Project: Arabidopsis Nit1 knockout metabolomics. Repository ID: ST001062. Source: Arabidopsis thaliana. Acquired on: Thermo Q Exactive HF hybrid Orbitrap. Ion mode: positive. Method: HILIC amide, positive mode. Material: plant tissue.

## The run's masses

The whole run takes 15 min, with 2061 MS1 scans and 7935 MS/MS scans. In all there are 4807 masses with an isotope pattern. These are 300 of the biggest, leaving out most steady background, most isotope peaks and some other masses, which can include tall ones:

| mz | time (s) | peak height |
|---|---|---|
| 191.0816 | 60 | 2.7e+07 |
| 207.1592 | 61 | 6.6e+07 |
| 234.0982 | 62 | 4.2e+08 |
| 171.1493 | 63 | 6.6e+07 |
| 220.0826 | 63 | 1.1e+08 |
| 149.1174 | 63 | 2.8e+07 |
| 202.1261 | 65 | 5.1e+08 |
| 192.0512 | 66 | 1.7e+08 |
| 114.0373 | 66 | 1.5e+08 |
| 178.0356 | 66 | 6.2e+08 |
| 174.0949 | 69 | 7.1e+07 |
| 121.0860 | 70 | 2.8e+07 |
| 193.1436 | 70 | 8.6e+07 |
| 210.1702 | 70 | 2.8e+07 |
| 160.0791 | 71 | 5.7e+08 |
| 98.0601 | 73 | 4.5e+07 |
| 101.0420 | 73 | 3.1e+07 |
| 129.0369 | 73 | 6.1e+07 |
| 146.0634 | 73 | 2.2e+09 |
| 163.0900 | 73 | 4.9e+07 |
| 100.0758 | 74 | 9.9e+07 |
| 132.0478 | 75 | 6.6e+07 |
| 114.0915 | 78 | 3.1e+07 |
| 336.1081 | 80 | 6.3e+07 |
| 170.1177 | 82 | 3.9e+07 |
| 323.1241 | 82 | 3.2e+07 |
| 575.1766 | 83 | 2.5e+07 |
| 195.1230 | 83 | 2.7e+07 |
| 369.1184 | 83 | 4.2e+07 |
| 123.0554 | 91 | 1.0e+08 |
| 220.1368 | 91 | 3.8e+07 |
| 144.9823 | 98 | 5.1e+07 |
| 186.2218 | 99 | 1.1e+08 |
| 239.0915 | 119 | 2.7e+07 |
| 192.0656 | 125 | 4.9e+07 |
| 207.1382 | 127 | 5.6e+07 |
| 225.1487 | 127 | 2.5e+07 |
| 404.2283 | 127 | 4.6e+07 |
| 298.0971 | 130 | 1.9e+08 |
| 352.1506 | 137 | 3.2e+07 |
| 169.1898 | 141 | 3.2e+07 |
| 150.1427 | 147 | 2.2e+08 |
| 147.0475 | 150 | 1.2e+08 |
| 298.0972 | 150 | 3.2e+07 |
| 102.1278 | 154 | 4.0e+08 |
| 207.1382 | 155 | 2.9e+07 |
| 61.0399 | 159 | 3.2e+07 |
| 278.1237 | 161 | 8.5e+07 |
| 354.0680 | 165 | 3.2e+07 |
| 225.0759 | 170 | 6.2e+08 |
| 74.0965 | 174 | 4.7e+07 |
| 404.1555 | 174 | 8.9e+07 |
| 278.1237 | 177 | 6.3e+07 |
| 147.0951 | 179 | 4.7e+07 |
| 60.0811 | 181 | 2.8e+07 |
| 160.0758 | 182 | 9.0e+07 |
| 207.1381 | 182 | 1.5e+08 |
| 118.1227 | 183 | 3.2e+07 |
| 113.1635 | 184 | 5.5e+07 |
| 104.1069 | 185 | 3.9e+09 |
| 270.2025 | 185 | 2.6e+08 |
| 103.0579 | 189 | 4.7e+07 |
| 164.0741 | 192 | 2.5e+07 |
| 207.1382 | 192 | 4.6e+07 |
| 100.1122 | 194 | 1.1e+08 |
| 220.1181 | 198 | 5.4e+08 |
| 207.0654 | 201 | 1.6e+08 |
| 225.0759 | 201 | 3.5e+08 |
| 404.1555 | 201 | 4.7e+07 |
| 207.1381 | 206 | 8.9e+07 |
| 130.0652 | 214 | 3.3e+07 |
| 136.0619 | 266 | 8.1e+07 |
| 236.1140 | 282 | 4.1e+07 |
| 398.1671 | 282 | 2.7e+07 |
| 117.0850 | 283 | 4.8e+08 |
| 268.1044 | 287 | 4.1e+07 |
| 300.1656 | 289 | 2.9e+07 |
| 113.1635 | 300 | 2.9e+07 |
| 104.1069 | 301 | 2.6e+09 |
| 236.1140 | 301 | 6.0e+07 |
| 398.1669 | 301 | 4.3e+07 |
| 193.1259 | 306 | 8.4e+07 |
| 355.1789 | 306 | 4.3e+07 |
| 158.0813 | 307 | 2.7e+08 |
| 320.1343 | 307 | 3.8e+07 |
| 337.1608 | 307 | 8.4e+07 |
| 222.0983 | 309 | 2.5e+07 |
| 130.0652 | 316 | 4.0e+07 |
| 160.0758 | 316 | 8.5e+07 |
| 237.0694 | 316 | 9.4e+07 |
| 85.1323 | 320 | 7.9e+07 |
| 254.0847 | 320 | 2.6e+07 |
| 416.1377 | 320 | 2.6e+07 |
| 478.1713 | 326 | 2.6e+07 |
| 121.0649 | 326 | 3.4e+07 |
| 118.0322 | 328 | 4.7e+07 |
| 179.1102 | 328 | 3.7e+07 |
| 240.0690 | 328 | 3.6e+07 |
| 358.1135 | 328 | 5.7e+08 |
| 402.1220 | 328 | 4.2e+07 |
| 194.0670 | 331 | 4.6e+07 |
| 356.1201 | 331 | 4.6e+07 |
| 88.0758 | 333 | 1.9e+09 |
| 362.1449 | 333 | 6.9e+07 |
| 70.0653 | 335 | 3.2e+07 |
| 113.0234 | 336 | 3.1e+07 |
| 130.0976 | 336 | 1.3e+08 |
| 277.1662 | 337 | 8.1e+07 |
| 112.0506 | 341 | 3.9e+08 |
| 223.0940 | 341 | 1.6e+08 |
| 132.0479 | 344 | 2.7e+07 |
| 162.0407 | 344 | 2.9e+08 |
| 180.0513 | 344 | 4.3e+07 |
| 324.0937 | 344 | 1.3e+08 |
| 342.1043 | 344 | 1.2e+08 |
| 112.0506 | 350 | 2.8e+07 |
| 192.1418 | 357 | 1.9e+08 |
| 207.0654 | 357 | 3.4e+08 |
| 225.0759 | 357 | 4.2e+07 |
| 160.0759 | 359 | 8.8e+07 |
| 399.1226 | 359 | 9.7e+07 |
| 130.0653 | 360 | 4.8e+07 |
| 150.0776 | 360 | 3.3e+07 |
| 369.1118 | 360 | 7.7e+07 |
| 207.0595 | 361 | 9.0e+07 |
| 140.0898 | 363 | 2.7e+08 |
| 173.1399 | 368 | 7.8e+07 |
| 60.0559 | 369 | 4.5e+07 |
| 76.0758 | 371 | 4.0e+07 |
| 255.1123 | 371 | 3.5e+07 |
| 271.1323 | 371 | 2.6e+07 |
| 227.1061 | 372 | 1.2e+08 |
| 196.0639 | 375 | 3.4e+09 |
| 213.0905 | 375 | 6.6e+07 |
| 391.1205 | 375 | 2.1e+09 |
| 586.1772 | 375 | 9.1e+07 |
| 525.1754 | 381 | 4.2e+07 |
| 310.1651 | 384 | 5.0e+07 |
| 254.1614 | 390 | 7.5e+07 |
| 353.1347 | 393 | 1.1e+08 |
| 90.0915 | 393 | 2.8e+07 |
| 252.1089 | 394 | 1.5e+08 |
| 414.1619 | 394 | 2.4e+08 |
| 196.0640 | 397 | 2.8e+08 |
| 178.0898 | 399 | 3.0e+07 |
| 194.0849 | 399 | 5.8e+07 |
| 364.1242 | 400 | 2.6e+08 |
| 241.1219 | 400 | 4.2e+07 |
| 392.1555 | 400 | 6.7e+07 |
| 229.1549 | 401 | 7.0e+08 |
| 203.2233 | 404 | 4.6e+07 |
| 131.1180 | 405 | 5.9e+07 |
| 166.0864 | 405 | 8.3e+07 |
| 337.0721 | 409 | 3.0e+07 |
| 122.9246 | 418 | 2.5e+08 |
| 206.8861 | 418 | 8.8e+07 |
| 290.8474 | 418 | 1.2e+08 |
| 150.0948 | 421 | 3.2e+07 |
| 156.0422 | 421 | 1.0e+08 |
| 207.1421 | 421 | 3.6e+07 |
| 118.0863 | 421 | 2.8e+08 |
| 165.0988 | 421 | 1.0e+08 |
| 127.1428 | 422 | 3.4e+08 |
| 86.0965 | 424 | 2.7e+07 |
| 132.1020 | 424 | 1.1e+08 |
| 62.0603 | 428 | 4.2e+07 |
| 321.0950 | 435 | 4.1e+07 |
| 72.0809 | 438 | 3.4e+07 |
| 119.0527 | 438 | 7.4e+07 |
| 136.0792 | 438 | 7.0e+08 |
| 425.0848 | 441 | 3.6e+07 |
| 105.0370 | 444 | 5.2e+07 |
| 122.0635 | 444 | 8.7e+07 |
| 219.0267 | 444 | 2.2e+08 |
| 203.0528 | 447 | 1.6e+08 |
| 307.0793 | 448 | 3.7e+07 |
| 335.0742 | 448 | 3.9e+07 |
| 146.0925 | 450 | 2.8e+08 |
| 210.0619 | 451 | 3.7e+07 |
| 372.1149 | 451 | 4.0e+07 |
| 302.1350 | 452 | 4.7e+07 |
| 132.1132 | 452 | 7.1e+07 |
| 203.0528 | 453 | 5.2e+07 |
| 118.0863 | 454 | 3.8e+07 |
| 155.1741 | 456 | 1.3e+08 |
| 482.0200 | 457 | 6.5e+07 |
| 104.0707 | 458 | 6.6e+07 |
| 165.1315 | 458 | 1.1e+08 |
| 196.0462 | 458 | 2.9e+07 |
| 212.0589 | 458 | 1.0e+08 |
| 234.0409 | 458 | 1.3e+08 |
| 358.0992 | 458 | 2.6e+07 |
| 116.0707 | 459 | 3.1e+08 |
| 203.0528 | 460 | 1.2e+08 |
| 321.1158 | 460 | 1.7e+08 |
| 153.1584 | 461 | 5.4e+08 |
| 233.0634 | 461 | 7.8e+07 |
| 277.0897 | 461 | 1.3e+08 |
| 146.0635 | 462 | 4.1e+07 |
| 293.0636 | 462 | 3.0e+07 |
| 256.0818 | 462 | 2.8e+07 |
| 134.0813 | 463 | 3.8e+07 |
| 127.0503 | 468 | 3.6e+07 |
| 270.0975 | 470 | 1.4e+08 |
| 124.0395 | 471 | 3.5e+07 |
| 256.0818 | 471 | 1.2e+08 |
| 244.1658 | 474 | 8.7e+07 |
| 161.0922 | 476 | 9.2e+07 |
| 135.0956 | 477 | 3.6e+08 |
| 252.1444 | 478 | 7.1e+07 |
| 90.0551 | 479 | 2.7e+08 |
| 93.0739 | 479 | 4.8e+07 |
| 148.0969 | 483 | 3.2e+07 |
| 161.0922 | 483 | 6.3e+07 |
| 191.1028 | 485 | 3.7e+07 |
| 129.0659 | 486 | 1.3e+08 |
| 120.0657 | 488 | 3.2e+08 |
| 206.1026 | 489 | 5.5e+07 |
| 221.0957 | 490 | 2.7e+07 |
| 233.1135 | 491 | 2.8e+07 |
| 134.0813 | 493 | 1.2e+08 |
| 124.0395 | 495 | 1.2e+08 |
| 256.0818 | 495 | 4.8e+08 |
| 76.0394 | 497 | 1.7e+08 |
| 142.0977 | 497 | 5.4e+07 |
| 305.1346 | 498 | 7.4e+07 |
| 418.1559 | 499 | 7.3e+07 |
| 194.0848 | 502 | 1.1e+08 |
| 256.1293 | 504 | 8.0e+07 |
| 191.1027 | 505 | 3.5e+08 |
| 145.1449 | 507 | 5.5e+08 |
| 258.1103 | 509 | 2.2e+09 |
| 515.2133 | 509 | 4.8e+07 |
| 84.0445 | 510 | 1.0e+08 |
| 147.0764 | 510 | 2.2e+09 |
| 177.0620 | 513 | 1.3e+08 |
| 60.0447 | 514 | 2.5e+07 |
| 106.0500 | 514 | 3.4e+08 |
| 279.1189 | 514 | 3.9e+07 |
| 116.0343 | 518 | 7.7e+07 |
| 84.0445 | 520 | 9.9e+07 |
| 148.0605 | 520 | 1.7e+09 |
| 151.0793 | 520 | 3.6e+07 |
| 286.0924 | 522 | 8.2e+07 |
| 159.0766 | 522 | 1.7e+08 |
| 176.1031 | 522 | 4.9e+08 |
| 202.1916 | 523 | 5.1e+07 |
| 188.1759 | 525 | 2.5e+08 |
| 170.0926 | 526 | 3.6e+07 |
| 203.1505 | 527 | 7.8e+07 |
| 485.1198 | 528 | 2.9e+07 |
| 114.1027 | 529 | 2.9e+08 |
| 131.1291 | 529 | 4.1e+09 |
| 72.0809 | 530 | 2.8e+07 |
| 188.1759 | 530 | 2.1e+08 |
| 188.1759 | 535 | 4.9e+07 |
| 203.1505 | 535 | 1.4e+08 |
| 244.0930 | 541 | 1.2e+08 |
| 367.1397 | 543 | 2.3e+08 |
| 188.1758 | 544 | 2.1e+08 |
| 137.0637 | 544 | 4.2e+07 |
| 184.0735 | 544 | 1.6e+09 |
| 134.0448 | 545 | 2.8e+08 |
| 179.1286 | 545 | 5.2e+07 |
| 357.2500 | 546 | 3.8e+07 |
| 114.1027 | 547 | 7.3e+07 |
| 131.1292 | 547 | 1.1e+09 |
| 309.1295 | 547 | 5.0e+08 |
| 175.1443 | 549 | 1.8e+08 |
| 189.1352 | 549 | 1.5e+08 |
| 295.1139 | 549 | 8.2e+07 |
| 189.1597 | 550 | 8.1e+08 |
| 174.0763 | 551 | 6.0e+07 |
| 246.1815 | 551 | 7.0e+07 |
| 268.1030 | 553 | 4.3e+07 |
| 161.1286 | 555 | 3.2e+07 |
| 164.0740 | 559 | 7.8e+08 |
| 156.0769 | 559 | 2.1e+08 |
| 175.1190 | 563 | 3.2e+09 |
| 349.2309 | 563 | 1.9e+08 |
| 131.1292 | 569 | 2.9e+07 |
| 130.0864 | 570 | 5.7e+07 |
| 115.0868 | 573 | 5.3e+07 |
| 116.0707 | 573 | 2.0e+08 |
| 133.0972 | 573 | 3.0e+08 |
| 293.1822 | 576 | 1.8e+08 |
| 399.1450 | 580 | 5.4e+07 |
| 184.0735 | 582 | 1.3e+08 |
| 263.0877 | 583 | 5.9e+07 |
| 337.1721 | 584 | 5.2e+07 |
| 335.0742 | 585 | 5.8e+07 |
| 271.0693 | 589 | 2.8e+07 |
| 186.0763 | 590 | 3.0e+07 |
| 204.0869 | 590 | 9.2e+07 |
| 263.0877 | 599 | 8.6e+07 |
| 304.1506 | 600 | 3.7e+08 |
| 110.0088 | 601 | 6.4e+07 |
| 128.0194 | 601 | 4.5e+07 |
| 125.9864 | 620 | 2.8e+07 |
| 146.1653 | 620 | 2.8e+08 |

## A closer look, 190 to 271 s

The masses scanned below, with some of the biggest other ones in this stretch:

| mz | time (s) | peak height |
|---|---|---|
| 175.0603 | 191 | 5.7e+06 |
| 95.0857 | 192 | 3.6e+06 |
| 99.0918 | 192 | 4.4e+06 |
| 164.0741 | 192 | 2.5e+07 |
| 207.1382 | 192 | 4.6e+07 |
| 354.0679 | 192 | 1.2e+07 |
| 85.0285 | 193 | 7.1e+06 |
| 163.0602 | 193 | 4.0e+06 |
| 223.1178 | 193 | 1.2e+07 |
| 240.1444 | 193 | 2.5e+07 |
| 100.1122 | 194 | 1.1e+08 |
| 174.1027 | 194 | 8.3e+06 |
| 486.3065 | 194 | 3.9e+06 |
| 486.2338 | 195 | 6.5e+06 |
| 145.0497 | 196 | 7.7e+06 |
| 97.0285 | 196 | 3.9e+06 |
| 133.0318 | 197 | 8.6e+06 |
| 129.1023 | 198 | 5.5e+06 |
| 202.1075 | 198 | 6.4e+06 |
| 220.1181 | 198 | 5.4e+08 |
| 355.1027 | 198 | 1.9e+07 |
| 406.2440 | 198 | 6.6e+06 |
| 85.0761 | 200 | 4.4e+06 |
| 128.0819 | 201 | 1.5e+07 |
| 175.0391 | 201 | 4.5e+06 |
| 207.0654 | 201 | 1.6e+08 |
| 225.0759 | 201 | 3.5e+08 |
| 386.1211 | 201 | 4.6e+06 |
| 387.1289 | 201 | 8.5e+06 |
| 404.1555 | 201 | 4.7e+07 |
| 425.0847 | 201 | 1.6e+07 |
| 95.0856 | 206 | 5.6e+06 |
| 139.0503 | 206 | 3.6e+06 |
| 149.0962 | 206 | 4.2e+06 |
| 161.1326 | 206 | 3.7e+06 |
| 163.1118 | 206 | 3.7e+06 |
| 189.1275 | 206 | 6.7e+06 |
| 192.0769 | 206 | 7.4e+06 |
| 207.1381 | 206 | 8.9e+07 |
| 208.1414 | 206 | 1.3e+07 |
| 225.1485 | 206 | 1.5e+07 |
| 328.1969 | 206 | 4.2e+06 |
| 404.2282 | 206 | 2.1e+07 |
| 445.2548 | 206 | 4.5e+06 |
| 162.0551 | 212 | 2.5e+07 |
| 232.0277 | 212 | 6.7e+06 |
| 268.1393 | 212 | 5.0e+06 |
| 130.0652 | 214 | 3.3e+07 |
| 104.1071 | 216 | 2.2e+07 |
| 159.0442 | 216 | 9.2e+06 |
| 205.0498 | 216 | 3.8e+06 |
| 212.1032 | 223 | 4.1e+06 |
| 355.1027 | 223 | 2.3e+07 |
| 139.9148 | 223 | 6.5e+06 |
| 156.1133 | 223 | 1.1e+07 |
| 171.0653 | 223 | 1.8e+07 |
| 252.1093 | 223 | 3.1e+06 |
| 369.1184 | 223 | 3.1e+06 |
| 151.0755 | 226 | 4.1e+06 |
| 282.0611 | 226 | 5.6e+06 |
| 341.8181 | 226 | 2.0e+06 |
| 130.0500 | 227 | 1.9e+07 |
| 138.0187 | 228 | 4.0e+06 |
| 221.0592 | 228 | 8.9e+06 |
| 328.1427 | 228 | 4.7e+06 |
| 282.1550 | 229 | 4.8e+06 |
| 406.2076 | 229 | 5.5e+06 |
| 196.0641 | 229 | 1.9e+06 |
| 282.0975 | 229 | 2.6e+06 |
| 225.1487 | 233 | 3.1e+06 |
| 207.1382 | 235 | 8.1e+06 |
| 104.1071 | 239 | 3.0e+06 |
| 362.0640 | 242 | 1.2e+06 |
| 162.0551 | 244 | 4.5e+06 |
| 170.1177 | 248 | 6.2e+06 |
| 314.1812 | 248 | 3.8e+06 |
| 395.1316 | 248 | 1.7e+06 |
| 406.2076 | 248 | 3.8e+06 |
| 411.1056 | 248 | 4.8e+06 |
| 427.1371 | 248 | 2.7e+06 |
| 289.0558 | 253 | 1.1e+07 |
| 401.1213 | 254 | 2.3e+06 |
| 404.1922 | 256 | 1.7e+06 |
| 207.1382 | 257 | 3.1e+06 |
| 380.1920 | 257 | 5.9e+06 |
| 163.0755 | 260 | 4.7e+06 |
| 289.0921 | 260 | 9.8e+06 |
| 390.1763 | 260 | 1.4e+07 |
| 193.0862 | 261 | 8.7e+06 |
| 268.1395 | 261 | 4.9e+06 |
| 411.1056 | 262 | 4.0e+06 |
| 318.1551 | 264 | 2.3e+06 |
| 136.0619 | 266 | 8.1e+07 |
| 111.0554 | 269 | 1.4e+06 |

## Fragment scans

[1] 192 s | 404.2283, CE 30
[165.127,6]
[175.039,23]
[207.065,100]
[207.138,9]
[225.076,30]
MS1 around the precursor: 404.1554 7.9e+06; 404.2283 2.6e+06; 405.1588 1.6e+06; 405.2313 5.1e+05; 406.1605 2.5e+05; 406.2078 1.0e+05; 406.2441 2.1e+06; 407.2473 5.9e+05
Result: Likely formula C19H30O8 ([M+NH4]+, ion C19H34NO8+). A better scan would help confirm this. The spectrum may be mixed.
Annotated peaks:
207.138 = C13H19O2+
207.065 = C11H11O4+
175.039 = C10H7O3+
165.127 = C11H17O+

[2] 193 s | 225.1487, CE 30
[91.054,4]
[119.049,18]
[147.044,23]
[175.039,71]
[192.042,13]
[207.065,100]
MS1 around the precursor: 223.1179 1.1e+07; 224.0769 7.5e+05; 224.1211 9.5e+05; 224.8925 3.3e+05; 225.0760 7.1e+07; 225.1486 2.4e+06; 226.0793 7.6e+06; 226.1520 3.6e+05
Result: The ion is C13H21O3+. A better scan would help confirm this. Some main peaks are unassigned, so the spectrum may be mixed. The spectrum may be mixed.

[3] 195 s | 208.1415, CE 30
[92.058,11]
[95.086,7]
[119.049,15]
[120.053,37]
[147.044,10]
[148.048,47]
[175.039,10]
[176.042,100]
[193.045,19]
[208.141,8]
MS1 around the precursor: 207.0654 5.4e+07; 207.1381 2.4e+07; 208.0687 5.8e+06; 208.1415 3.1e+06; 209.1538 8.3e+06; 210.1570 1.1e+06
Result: The ion is C13H19O2+. The selected precursor is its M+1 isotope peak. The spectrum may be mixed.

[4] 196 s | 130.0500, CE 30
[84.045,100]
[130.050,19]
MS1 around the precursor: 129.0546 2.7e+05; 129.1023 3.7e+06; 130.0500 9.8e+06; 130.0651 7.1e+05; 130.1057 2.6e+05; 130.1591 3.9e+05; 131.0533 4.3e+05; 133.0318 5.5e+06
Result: Likely formula C5H7NO3 ([M+H]+, ion C5H8NO3+).
Ranked candidates for C5H7NO3 [M+H]+:
30% Pyroglutamic acid, O=C1CCC(C(=O)O)N1
4% (3-methyl-4-oxoazetidin-2-yl) formate, CC1C(=O)NC1OC=O
66% not listed
Annotated peaks:
130.050 = C5H8NO3+ precursor
84.045 = C4H6NO+ (loss of CH2O2)

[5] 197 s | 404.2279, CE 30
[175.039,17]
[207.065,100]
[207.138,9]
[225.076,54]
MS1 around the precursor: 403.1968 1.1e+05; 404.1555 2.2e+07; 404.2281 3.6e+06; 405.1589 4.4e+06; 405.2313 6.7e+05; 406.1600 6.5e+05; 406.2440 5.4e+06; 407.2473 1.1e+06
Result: Likely formula C19H30O8 ([M+NH4]+, ion C19H34NO8+). A better scan would help confirm this. The spectrum may be mixed.
Annotated peaks:
207.138 = C13H19O2+
207.065 = C11H11O4+
175.039 = C10H7O3+

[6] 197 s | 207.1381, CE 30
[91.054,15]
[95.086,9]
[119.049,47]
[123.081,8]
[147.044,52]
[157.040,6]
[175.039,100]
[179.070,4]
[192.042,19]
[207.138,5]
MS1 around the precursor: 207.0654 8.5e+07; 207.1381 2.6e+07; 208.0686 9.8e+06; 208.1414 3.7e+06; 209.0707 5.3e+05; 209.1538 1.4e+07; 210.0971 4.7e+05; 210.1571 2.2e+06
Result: Best ion formula, uncertain: C13H19O2+. Possibly formed in the source. Some main peaks are unassigned, so the spectrum may be mixed. The spectrum may be mixed.

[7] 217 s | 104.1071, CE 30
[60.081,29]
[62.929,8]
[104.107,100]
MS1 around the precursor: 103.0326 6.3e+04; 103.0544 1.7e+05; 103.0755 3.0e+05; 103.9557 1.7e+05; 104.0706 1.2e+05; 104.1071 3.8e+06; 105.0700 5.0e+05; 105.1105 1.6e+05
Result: The ion is C5H14NO+.
Annotated peaks:
104.107 = C5H14NO+ precursor
60.081 = C3H10N+ (loss of C2H4O)

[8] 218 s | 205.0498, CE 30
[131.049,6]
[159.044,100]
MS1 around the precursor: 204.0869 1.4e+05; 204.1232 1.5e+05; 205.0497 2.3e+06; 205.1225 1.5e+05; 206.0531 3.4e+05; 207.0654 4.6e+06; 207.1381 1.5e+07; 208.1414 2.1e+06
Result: Tentatively 2-(2-oxochromen-8-yl)acetic acid, O=C(O)Cc1cccc2ccc(=O)oc12 (C11H8O4, [M+H]+).
Ranked candidates for C11H8O4 [M+H]+:
56% 2-(2-oxochromen-8-yl)acetic acid, O=C(O)Cc1cccc2ccc(=O)oc12
4% 2-(1-oxoisochromen-3-yl)acetic acid, O=C(O)Cc1cc2ccccc2c(=O)o1
4% 2-(2-oxochromen-3-yl)acetic acid, O=C(O)Cc1cc2ccccc2oc1=O
36% not listed
Annotated peaks:
159.044 = C10H7O2+ (loss of CH2O2)
131.049 = C9H7O+ (loss of C2H2O3)

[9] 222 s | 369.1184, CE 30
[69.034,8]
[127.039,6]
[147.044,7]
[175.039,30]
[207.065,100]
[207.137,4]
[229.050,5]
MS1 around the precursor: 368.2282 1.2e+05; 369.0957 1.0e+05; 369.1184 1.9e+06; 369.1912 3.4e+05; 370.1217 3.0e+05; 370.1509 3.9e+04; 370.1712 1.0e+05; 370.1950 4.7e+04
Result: [M+H-H2O]+ of C17H22O10; a weak lead is Sinapoylhexoside, COc1cc(C=CC(=O)OC2OC(CO)C(O)C(O)C2O)cc(OC)c1O or something close to it. Likely class: Cinnamic acids and derivatives.
Ranked candidates for C17H22O10 [M+H-H2O]+:
28% Sinapoylhexoside, COc1cc(C=CC(=O)OC2OC(CO)C(O)C(O)C2O)cc(OC)c1O
7% COc1cc(C=CC(=O)OC(C=O)C(O)C(O)C(O)CO)cc(OC)c1O
3% COc1cc(C=CC(=O)OC2C(O)OC(CO)C(O)C2O)cc(OC)c1O (in silico)
62% not listed
Annotated peaks:
207.137 = C13H19O2+
207.065 = C11H11O4+
175.039 = C10H7O3+
147.044 = C9H7O2+
127.039 = C6H7O3+
69.034 = C4H5O+

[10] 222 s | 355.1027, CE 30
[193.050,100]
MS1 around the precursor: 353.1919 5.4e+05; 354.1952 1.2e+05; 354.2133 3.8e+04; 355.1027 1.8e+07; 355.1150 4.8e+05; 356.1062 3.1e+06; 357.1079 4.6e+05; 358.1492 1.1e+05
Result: [M+H]+ of C16H18O9; probably Scopolin, COc1cc2ccc(=O)oc2cc1OC1OC(CO)C(O)C(O)C1O or a near isomer. Likely class: Coumarins and derivatives.
Annotated peaks:
193.050 = C10H9O4+

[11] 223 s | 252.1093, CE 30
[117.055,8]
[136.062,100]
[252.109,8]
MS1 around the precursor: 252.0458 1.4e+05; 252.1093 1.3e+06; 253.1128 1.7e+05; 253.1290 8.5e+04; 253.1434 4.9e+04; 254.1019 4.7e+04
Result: Tentatively Deoxyadenosine, Nc1ncnc2c1ncn2C1CC(O)C(CO)O1 (C10H13N5O3, [M+H]+).
Ranked candidates for C10H13N5O3 [M+H]+:
56% Deoxyadenosine, Nc1ncnc2c1ncn2C1CC(O)C(CO)O1
5% 5'-deoxyadenosine, CC1OC(n2cnc3c(N)ncnc32)C(O)C1O
39% not listed
Annotated peaks:
252.109 = C10H14N5O3+ precursor
136.062 = C5H6N5+
117.055 = C5H9O3+

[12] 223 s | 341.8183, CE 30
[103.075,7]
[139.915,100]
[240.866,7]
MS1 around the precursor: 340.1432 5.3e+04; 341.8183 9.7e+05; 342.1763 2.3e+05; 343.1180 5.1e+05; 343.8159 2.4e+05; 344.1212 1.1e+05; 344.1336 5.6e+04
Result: Reads as inorganic or metal-containing ion.

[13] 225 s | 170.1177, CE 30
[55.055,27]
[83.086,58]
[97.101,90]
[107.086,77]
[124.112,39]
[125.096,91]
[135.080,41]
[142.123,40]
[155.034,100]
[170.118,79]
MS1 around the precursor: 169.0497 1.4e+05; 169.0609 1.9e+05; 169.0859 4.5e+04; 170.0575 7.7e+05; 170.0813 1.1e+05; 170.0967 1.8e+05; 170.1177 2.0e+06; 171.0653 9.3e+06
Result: The ion is C9H16NO2+.
Ranked candidates for C9H17NO3 [M+H-H2O]+:
10% 9-amino-9-oxononanoic acid, NC(=O)CCCCCCCC(=O)O
90% not listed
Annotated peaks:
170.118 = C9H16NO2+ precursor
142.123 = C8H16NO+ (loss of CO)
135.080 = C9H11O+ (loss of H2O + NH3)
125.096 = C8H13O+ (loss of CH3NO)
124.112 = C8H14N+ (loss of CH2O2)
107.086 = C8H11+ (loss of CH5NO2)
97.101 = C7H13+ (loss of C2H3NO2)
83.086 = C6H11+ (loss of C3H5NO2)
55.055 = C4H7+

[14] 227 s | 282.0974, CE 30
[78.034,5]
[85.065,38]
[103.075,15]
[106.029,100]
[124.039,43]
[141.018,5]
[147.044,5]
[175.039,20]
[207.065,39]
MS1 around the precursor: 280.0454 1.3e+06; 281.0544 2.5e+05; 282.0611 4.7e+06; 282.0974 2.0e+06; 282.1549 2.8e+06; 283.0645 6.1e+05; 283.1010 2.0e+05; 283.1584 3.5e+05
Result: [M+H]+ of C13H15NO6; a weak lead is COc1cc(C=CC(=O)NCC(=O)O)cc(OC)c1O or something close to it. The spectrum may be mixed.
Ranked candidates for C13H15NO6 [M+H]+:
41% COc1cc(C=CC(=O)NCC(=O)O)cc(OC)c1O
7% COc1cc(C=CC(=O)O)cc(OC)c1OC(=O)CN (in silico)
52% not listed
Annotated peaks:
207.065 = C11H11O4+ (loss of C2H5NO2)
175.039 = C10H7O3+
147.044 = C9H7O2+
141.018 = C6H5O4+
124.039 = C6H6NO2+
106.029 = C6H4NO+
103.075 = C5H11O2+
85.065 = C5H9O+
78.034 = C5H4N+

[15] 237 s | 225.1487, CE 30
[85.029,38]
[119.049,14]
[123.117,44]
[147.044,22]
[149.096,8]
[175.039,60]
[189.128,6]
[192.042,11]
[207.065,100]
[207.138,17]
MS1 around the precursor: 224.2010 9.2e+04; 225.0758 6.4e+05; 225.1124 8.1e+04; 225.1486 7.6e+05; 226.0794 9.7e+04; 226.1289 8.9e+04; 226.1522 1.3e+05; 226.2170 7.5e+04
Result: Likely formula C13H20O3 ([M+H]+, ion C13H21O3+). Some main peaks are unassigned, so the spectrum may be mixed.

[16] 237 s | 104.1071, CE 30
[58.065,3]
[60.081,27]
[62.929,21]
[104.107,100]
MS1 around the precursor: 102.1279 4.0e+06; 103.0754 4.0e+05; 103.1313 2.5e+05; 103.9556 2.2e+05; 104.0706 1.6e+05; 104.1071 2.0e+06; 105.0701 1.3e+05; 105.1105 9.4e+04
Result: Likely Choline, C[N+](C)(C)CCO (C5H14NO, [M]+). Likely class: Organonitrogen compounds.
Ranked candidates for C5H14NO [M]+:
81% Choline, C[N+](C)(C)CCO
19% not listed
Annotated peaks:
104.107 = C5H14NO+ precursor
60.081 = C3H10N+ protonated trimethylamine
58.065 = C3H8N+ dimethyliminium

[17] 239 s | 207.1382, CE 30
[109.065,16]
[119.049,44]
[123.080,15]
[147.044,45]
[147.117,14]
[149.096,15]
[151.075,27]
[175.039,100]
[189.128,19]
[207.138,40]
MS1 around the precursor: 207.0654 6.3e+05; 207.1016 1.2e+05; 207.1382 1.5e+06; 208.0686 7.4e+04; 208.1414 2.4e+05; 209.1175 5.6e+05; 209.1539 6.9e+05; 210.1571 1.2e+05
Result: The ion is C13H19O2+.
Ranked candidates for C13H18O2 [M+H]+:
8% 3,5,5-trimethyl-4-[(E)-3-oxobut-1-enyl]cyclohex-2-en-1-one, CC(=O)C=CC1C(C)=CC(=O)CC1(C)C
3% 4-Oxo-b-ionone, CC(=O)C=CC1=C(C)C(=O)CCC1(C)C
89% not listed
Annotated peaks:
207.138 = C13H19O2+ precursor
189.128 = C13H17O+ (loss of H2O)
151.075 = C9H11O2+ (loss of C4H8)
149.096 = C10H13O+ (loss of C3H6O)
147.117 = C11H15+ (loss of C2H4O2)
123.080 = C8H11O+ (loss of C5H8O)
119.049 = C8H7O+ (loss of C5H12O)
109.065 = C7H9O+ (loss of C6H10O)

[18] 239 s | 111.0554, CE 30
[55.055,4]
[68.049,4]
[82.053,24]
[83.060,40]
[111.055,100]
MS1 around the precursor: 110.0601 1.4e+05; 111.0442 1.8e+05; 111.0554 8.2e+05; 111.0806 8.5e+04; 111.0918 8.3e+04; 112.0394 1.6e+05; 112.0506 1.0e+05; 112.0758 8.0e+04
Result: Likely Imidazole-4-acetaldehyde, O=CCc1c[nH]cn1 (C5H6N2O, [M+H]+). Likely class: Azoles.
Ranked candidates for C5H6N2O [M+H]+:
74% Imidazole-4-acetaldehyde, O=CCc1c[nH]cn1
26% not listed
Annotated peaks:
111.055 = C5H7N2O+ precursor
83.060 = C4H7N2+ (loss of CO)
68.049 = C4H6N+ (loss of HNCO)
55.055 = C4H7+ (loss of CN2O)

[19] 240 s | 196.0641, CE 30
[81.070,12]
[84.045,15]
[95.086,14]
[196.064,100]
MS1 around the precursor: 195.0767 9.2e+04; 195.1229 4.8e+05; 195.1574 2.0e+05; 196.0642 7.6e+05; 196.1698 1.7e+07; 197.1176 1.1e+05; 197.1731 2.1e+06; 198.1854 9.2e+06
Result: Likely MES, O=S(=O)(O)CCN1CCOCC1 (C6H13NO4S, [M+H]+). A better scan would help confirm this. The spectrum may be mixed.
Ranked candidates for C6H13NO4S [M+H]+:
88% MES, O=S(=O)(O)CCN1CCOCC1
12% not listed
Annotated peaks:
196.064 = C6H14NO4S+ precursor
84.045 = C4H6NO+
81.070 = C6H9+

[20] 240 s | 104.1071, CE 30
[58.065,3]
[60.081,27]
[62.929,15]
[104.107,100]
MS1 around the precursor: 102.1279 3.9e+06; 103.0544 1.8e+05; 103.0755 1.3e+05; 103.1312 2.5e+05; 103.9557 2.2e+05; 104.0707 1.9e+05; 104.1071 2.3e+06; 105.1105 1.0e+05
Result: Likely Choline, C[N+](C)(C)CCO (C5H14NO, [M]+). Likely class: Organonitrogen compounds.
Ranked candidates for C5H14NO [M]+:
81% Choline, C[N+](C)(C)CCO
19% not listed
Annotated peaks:
104.107 = C5H14NO+ precursor
60.081 = C3H10N+ protonated trimethylamine
58.065 = C3H8N+ dimethyliminium

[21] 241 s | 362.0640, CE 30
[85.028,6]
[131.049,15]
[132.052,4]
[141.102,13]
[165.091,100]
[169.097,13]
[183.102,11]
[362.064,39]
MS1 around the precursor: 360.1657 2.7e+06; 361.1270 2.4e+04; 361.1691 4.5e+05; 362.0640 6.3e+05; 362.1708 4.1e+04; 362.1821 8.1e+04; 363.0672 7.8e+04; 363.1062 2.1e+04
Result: Small ions: 169.097 C8H13N2O2+, 165.091 C10H13O2+, 141.102 C7H13N2O+, 131.049 C9H7O+, 85.028 C4H5O2+.

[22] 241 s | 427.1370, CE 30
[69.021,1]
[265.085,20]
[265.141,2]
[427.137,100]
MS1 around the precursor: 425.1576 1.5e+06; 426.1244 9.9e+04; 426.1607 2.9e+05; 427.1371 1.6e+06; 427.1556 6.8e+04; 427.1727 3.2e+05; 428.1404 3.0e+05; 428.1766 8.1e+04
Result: The ion is C21H24NaO8+. A better scan would help confirm this.
Annotated peaks:
427.137 = C21H24NaO8+ precursor
265.085 = C15H14NaO3+

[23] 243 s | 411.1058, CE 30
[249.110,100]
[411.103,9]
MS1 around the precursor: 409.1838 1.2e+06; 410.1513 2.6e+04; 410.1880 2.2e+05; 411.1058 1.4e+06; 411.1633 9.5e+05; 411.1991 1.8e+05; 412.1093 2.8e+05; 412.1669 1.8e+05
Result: Best ion formula, uncertain: C20H20NaO8+. A better scan would help confirm this.

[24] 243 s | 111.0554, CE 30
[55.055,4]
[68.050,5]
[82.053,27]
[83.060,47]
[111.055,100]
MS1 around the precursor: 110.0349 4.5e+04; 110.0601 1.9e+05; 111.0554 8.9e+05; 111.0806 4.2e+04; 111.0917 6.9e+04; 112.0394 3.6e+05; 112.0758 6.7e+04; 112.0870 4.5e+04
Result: Likely Imidazole-4-acetaldehyde, O=CCc1c[nH]cn1 (C5H6N2O, [M+H]+).
Ranked candidates for C5H6N2O [M+H]+:
74% Imidazole-4-acetaldehyde, O=CCc1c[nH]cn1
26% not listed
Annotated peaks:
111.055 = C5H7N2O+ precursor
83.060 = C4H7N2+ (loss of CO)
68.050 = C4H6N+ (loss of HNCO)
55.055 = C4H7+ (loss of CN2O)

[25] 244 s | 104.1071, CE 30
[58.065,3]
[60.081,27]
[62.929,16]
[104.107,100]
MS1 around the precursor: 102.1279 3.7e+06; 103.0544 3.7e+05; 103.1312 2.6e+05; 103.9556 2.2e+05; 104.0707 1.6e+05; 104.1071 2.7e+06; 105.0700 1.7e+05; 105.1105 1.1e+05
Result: Likely Choline, C[N+](C)(C)CCO (C5H14NO, [M]+).
Ranked candidates for C5H14NO [M]+:
81% Choline, C[N+](C)(C)CCO
19% not listed
Annotated peaks:
104.107 = C5H14NO+ precursor
60.081 = C3H10N+ protonated trimethylamine
58.065 = C3H8N+ dimethyliminium

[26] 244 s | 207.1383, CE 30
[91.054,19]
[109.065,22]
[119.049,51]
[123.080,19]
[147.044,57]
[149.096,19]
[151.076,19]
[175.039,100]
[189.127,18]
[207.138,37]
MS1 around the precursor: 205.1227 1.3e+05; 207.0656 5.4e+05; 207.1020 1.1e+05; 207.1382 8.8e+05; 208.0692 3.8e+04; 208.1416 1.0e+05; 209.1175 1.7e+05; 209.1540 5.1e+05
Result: The ion is C13H19O2+.
Ranked candidates for C13H18O2 [M+H]+:
8% 3,5,5-trimethyl-4-[(E)-3-oxobut-1-enyl]cyclohex-2-en-1-one, CC(=O)C=CC1C(C)=CC(=O)CC1(C)C
3% 4-Oxo-b-ionone, CC(=O)C=CC1=C(C)C(=O)CCC1(C)C
89% not listed
Annotated peaks:
207.138 = C13H19O2+ precursor
189.127 = C13H17O+ (loss of H2O)
151.076 = C9H11O2+ (loss of C4H8)
149.096 = C10H13O+ (loss of C3H6O)
123.080 = C8H11O+ (loss of C5H8O)
119.049 = C8H7O+ (loss of C5H12O)
109.065 = C7H9O+ (loss of C6H10O)
91.054 = C7H7+

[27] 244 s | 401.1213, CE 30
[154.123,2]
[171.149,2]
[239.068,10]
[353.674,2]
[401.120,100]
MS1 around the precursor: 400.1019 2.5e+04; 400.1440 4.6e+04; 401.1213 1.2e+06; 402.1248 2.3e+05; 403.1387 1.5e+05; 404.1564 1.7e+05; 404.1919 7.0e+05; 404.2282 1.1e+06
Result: Likely formula C19H22O8 ([M+Na]+, ion C19H22NaO8+). A better scan would help confirm this.
Ranked candidates for C19H22O8 [M+Na]+:
6% Cc1c(OC2OC(CO)C(O)C(O)C2O)ccc2c3c(c(=O)oc12)CCC3
5% CC(=O)c1c(C)cc2cccc(O)c2c1OC1OC(CO)C(O)C(O)C1O
4% Cc1cc(OC2OC(CO)C(O)C(O)C2O)c2c3c(c(=O)oc2c1)CCC3
4% O=c1oc2cc(OC3OC(CO)C(O)C(O)C3O)ccc2c2c1CCCC2
3% CC(=O)c1c(C)cc2cccc(OC3OC(CO)C(O)C(O)C3O)c2c1O
78% not listed
Annotated peaks:
401.120 = C19H22NaO8+ precursor
239.068 = C13H12NaO3+

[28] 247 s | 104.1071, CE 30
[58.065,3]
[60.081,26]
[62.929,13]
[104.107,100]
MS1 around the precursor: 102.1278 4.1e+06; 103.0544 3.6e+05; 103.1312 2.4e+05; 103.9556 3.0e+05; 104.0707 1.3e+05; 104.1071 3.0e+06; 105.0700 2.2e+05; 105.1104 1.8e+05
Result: Likely Choline, C[N+](C)(C)CCO (C5H14NO, [M]+). Likely class: Organonitrogen compounds.
Ranked candidates for C5H14NO [M]+:
81% Choline, C[N+](C)(C)CCO
19% not listed
Annotated peaks:
104.107 = C5H14NO+ precursor
60.081 = C3H10N+ protonated trimethylamine
58.065 = C3H8N+ dimethyliminium

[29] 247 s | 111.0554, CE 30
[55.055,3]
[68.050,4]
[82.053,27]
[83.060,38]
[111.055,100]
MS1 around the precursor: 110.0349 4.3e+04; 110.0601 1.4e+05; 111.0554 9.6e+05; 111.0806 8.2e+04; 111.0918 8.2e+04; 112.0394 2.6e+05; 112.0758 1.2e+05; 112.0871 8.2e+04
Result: Likely Imidazole-4-acetaldehyde, O=CCc1c[nH]cn1 (C5H6N2O, [M+H]+).
Ranked candidates for C5H6N2O [M+H]+:
74% Imidazole-4-acetaldehyde, O=CCc1c[nH]cn1
26% not listed
Annotated peaks:
111.055 = C5H7N2O+ precursor
83.060 = C4H7N2+ (loss of CO)
68.050 = C4H6N+ (loss of HNCO)
55.055 = C4H7+ (loss of CN2O)

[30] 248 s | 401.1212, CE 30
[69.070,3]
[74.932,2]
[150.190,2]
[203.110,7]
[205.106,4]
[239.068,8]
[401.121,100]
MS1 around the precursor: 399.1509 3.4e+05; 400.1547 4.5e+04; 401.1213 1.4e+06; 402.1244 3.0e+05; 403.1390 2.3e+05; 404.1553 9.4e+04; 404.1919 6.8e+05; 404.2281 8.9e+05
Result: Best ion formula, uncertain: C19H22NaO8+. A better scan would help confirm this.

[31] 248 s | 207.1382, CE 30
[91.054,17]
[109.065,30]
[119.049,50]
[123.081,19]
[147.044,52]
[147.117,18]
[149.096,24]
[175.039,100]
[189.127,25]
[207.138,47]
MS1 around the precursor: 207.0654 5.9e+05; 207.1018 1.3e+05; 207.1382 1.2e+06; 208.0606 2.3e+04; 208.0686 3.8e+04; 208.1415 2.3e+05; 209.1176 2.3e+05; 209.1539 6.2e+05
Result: The ion is C13H19O2+.
Ranked candidates for C13H18O2 [M+H]+:
8% 3,5,5-trimethyl-4-[(E)-3-oxobut-1-enyl]cyclohex-2-en-1-one, CC(=O)C=CC1C(C)=CC(=O)CC1(C)C
3% 4-Oxo-b-ionone, CC(=O)C=CC1=C(C)C(=O)CCC1(C)C
89% not listed
Annotated peaks:
207.138 = C13H19O2+ precursor
189.127 = C13H17O+ (loss of H2O)
149.096 = C10H13O+ (loss of C3H6O)
147.117 = C11H15+ (loss of C2H4O2)
123.081 = C8H11O+ (loss of C5H8O)
119.049 = C8H7O+ (loss of C5H12O)
109.065 = C7H9O+ (loss of C6H10O)
91.054 = C7H7+

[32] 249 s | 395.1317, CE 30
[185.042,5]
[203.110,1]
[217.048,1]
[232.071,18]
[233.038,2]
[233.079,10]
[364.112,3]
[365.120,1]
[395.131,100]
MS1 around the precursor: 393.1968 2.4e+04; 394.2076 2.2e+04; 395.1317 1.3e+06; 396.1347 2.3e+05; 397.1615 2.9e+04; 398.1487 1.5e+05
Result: [M+Na]+ of Syringin (C17H24O9); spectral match. COc1cc(C=CCO)cc(OC)c1OC1OC(CO)C(O)C(O)C1O Isomers are not excluded. Class: Organic oxygen compounds / Organooxygen compounds.
Annotated peaks:
395.131 = C17H24NaO9+ precursor
364.112 = C16H21NaO8+•
233.079 = C11H14NaO4+
232.071 = C11H13NaO4+•
217.048 = C10H10NaO4+
185.042 = C6H10NaO5+

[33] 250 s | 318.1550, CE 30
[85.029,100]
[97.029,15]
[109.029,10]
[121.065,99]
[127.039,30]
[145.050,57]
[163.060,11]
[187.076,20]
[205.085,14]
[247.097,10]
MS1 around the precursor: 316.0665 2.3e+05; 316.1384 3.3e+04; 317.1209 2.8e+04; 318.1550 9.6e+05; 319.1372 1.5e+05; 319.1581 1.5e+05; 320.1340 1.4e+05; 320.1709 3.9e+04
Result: [M+NH4]+ of C14H20O7; a weak lead is Salidroside, OCC1OC(OCCc2ccc(O)cc2)C(O)C(O)C1O or something close to it.
Annotated peaks:
247.097 = C14H15O4+
205.085 = C12H13O3+
187.076 = C12H11O2+
163.060 = C6H11O5+
145.050 = C6H9O4+
127.039 = C6H7O3+
121.065 = C8H9O+
109.029 = C6H5O2+
97.029 = C5H5O2+
85.029 = C4H5O2+

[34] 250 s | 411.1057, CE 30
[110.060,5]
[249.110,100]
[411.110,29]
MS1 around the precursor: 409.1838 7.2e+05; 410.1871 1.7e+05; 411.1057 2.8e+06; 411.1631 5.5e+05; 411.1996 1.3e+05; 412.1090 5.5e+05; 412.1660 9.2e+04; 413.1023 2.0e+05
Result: Appears at about the same time as scan 32, and the two masses fit one molecule, C17H24O9, as [M+Na]+ there and [M+K]+ here. Without that clue: Best ion formula, uncertain: C20H20NaO8+. A better scan would help confirm this.

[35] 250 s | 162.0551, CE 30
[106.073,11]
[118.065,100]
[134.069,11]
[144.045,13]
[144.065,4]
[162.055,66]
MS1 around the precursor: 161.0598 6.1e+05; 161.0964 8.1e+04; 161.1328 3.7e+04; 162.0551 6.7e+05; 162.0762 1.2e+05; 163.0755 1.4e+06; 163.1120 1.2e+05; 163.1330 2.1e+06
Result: [M+H]+ of C9H7NO2; probably Indole-3-carboxylic acid, O=C(O)c1c[nH]c2ccccc12 or a near isomer. Likely class: Indoles and derivatives.
Annotated peaks:
162.055 = C9H8NO2+ precursor
144.045 = C9H6NO+ (loss of H2O)
118.065 = C8H8N+ (loss of CO2)

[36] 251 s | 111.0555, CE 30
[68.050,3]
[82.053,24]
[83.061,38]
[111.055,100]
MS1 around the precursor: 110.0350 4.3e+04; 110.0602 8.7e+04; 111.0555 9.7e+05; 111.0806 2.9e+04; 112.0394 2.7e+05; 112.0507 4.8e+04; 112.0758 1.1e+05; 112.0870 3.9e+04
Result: Likely Imidazole-4-acetaldehyde, O=CCc1c[nH]cn1 (C5H6N2O, [M+H]+). Likely class: Azoles.
Ranked candidates for C5H6N2O [M+H]+:
74% Imidazole-4-acetaldehyde, O=CCc1c[nH]cn1
26% not listed
Annotated peaks:
111.055 = C5H7N2O+ precursor
83.061 = C4H7N2+ (loss of CO)
68.050 = C4H6N+ (loss of HNCO)

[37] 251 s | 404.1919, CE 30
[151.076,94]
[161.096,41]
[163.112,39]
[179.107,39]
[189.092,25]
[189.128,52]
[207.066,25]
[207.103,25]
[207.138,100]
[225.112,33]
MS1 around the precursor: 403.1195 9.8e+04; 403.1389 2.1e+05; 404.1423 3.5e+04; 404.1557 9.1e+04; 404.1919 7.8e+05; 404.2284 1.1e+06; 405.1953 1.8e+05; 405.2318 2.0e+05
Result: Likely formula C18H26O9 ([M+NH4]+, ion C18H30NO9+). The spectrum may be mixed.
Annotated peaks:
225.112 = C12H17O4+
207.138 = C13H19O2+
207.066 = C11H11O4+
189.128 = C13H17O+
189.092 = C12H13O2+
179.107 = C11H15O2+
163.112 = C11H15O+
161.096 = C11H13O+
151.076 = C9H11O2+

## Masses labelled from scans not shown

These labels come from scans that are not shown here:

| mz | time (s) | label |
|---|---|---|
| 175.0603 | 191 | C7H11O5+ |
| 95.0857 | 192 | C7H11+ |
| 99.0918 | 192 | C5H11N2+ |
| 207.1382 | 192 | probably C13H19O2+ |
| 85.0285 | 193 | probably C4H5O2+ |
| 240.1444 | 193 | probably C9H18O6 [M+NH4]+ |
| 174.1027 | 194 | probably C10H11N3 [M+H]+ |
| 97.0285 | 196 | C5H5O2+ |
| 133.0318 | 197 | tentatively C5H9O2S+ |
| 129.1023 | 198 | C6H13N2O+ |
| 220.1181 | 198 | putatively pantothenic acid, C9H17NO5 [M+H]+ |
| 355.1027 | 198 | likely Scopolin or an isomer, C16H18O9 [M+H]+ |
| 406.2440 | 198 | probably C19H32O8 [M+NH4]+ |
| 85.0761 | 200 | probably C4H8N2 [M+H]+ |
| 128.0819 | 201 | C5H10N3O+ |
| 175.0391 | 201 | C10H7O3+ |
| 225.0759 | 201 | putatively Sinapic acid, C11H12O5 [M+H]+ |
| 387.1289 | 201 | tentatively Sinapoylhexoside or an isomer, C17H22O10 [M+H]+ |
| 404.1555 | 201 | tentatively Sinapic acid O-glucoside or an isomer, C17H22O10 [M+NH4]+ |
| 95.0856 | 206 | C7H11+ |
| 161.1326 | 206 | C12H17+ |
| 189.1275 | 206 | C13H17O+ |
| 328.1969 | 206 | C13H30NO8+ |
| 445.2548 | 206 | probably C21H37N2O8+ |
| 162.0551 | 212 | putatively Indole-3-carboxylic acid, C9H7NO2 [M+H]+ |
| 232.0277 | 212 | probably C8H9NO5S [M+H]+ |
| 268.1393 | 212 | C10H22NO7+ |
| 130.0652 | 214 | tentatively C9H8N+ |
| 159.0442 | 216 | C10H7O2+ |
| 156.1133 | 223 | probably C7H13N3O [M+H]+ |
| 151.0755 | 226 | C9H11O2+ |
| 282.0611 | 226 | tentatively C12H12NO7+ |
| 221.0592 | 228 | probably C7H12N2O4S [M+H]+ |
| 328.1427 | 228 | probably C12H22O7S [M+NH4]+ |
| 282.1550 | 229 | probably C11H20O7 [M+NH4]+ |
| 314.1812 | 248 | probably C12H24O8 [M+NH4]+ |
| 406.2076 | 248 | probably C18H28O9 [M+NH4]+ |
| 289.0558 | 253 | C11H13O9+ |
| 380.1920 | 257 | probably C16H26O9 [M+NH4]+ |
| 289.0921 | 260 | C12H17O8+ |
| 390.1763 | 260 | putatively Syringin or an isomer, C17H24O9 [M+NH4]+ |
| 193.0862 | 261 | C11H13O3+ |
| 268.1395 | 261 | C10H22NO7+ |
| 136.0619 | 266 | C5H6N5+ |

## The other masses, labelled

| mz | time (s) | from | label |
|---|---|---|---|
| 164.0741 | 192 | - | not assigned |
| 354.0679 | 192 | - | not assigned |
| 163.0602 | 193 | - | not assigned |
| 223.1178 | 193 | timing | probably [M+H]+ of the molecule that gives 240.1444 (C9H18O6) |
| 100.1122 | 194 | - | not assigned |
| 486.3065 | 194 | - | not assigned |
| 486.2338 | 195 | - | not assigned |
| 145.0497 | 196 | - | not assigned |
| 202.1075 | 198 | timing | probably [M+H-H2O]+ of the molecule that gives 220.1181 (putatively pantothenic acid) |
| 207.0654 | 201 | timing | probably [M+H-H2O]+ of the molecule that gives 225.0759 (putatively Sinapic acid) |
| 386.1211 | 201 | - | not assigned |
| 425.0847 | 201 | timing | probably [M+K]+ of the molecule that gives 404.1555 (tentatively Sinapic acid O-glucoside or an isomer) |
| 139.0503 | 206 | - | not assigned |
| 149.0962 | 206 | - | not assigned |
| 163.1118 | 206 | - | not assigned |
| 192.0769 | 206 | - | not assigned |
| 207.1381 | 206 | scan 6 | tentatively C13H19O2+ (the spectrum may be mixed) |
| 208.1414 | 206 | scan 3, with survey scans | probably an isotope peak of 207.1381 |
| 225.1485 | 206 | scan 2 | probably C13H21O3+ (the spectrum may be mixed) |
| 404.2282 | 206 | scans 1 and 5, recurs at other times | probably C19H30O8 [M+NH4]+ (the spectrum may be mixed) (perhaps background, or a peak's tail) |
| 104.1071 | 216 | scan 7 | C5H14NO+ |
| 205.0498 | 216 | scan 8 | tentatively 2-(2-oxochromen-8-yl)acetic acid, C11H8O4 [M+H]+ |
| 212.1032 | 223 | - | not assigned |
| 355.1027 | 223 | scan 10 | likely Scopolin or an isomer, C16H18O9 [M+H]+ |
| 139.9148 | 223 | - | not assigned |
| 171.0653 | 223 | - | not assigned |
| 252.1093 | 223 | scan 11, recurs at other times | tentatively Deoxyadenosine, C10H13N5O3 [M+H]+ (perhaps background, or a peak's tail) |
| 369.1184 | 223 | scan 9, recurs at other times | tentatively Sinapoylhexoside or an isomer, C17H22O10 [M+H-H2O]+ (perhaps background, or a peak's tail) |
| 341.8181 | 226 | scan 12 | probably an inorganic or metal-containing ion |
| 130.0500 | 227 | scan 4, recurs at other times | probably C5H7NO3 [M+H]+ (perhaps background, or a peak's tail) |
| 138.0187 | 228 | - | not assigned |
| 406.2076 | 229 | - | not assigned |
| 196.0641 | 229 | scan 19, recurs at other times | likely MES, C6H13NO4S [M+H]+ (the spectrum may be mixed), usually a lab contaminant (perhaps background, or a peak's tail) |
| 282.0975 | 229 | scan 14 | tentatively COc1cc(C=CC(=O)NCC(=O)O)cc(OC)c1O or an isomer, C13H15NO6 [M+H]+ (the spectrum may be mixed) |
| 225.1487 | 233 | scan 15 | probably C13H20O3 [M+H]+ (the spectrum may be mixed) |
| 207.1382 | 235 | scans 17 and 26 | C13H19O2+ |
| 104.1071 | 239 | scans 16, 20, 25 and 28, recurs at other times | likely Choline, C5H14NO [M]+ (perhaps background, or a peak's tail) |
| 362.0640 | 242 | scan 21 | not assigned |
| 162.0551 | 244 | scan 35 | likely Indole-3-carboxylic acid or an isomer, C9H7NO2 [M+H]+ |
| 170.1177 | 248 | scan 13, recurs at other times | C9H16NO2+ (perhaps background, or a peak's tail) |
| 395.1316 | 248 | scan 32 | putatively Syringin or an isomer, C17H24O9 [M+Na]+ |
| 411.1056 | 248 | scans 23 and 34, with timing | tentatively C20H20NaO8+, though it may just be [M+K]+ of the molecule that gives 395.1316 (putatively Syringin or an isomer) |
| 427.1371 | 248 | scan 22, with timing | probably C21H24NaO8+, though it may just be [M+K]+ of the molecule that gives 406.2076 (C18H28O9) |
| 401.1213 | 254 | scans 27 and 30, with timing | probably C19H22O8 [M+Na]+, though it may just be [M+K]+ of the molecule that gives 380.1920 (C16H26O9) |
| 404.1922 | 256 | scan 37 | probably C18H26O9 [M+NH4]+ (the spectrum may be mixed) |
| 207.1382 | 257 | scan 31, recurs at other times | C13H19O2+ (perhaps background, or a peak's tail) |
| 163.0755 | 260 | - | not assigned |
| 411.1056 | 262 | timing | probably [M+K]+ of the molecule that gives 390.1763 (putatively Syringin or an isomer) |
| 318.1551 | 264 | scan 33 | tentatively Salidroside or an isomer, C14H20O7 [M+NH4]+ |
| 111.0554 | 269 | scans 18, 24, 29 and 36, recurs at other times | likely Imidazole-4-acetaldehyde, C5H6N2O [M+H]+ (perhaps background, or a peak's tail) |

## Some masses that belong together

- At 193 s, 2 masses probably come from one molecule, C9H18O6: 240.1444 [M+NH4]+ and 223.1178 [M+H]+.
- At 198 s, 2 masses probably come from one molecule, putatively pantothenic acid (C9H17NO5): 220.1181 [M+H]+ and 202.1075 [M+H-H2O]+.
- At 201 s, 2 masses probably come from one molecule, putatively Sinapic acid (C11H12O5): 225.0759 [M+H]+ and 207.0654 [M+H-H2O]+.
- At 201 s, 2 masses probably come from one molecule, tentatively Sinapic acid O-glucoside or an isomer (C17H22O10): 404.1555 [M+NH4]+ and 425.0847 [M+K]+.
- At 260 s, 2 masses probably come from one molecule, putatively Syringin or an isomer (C17H24O9): 390.1763 [M+NH4]+ and 411.1056 [M+K]+.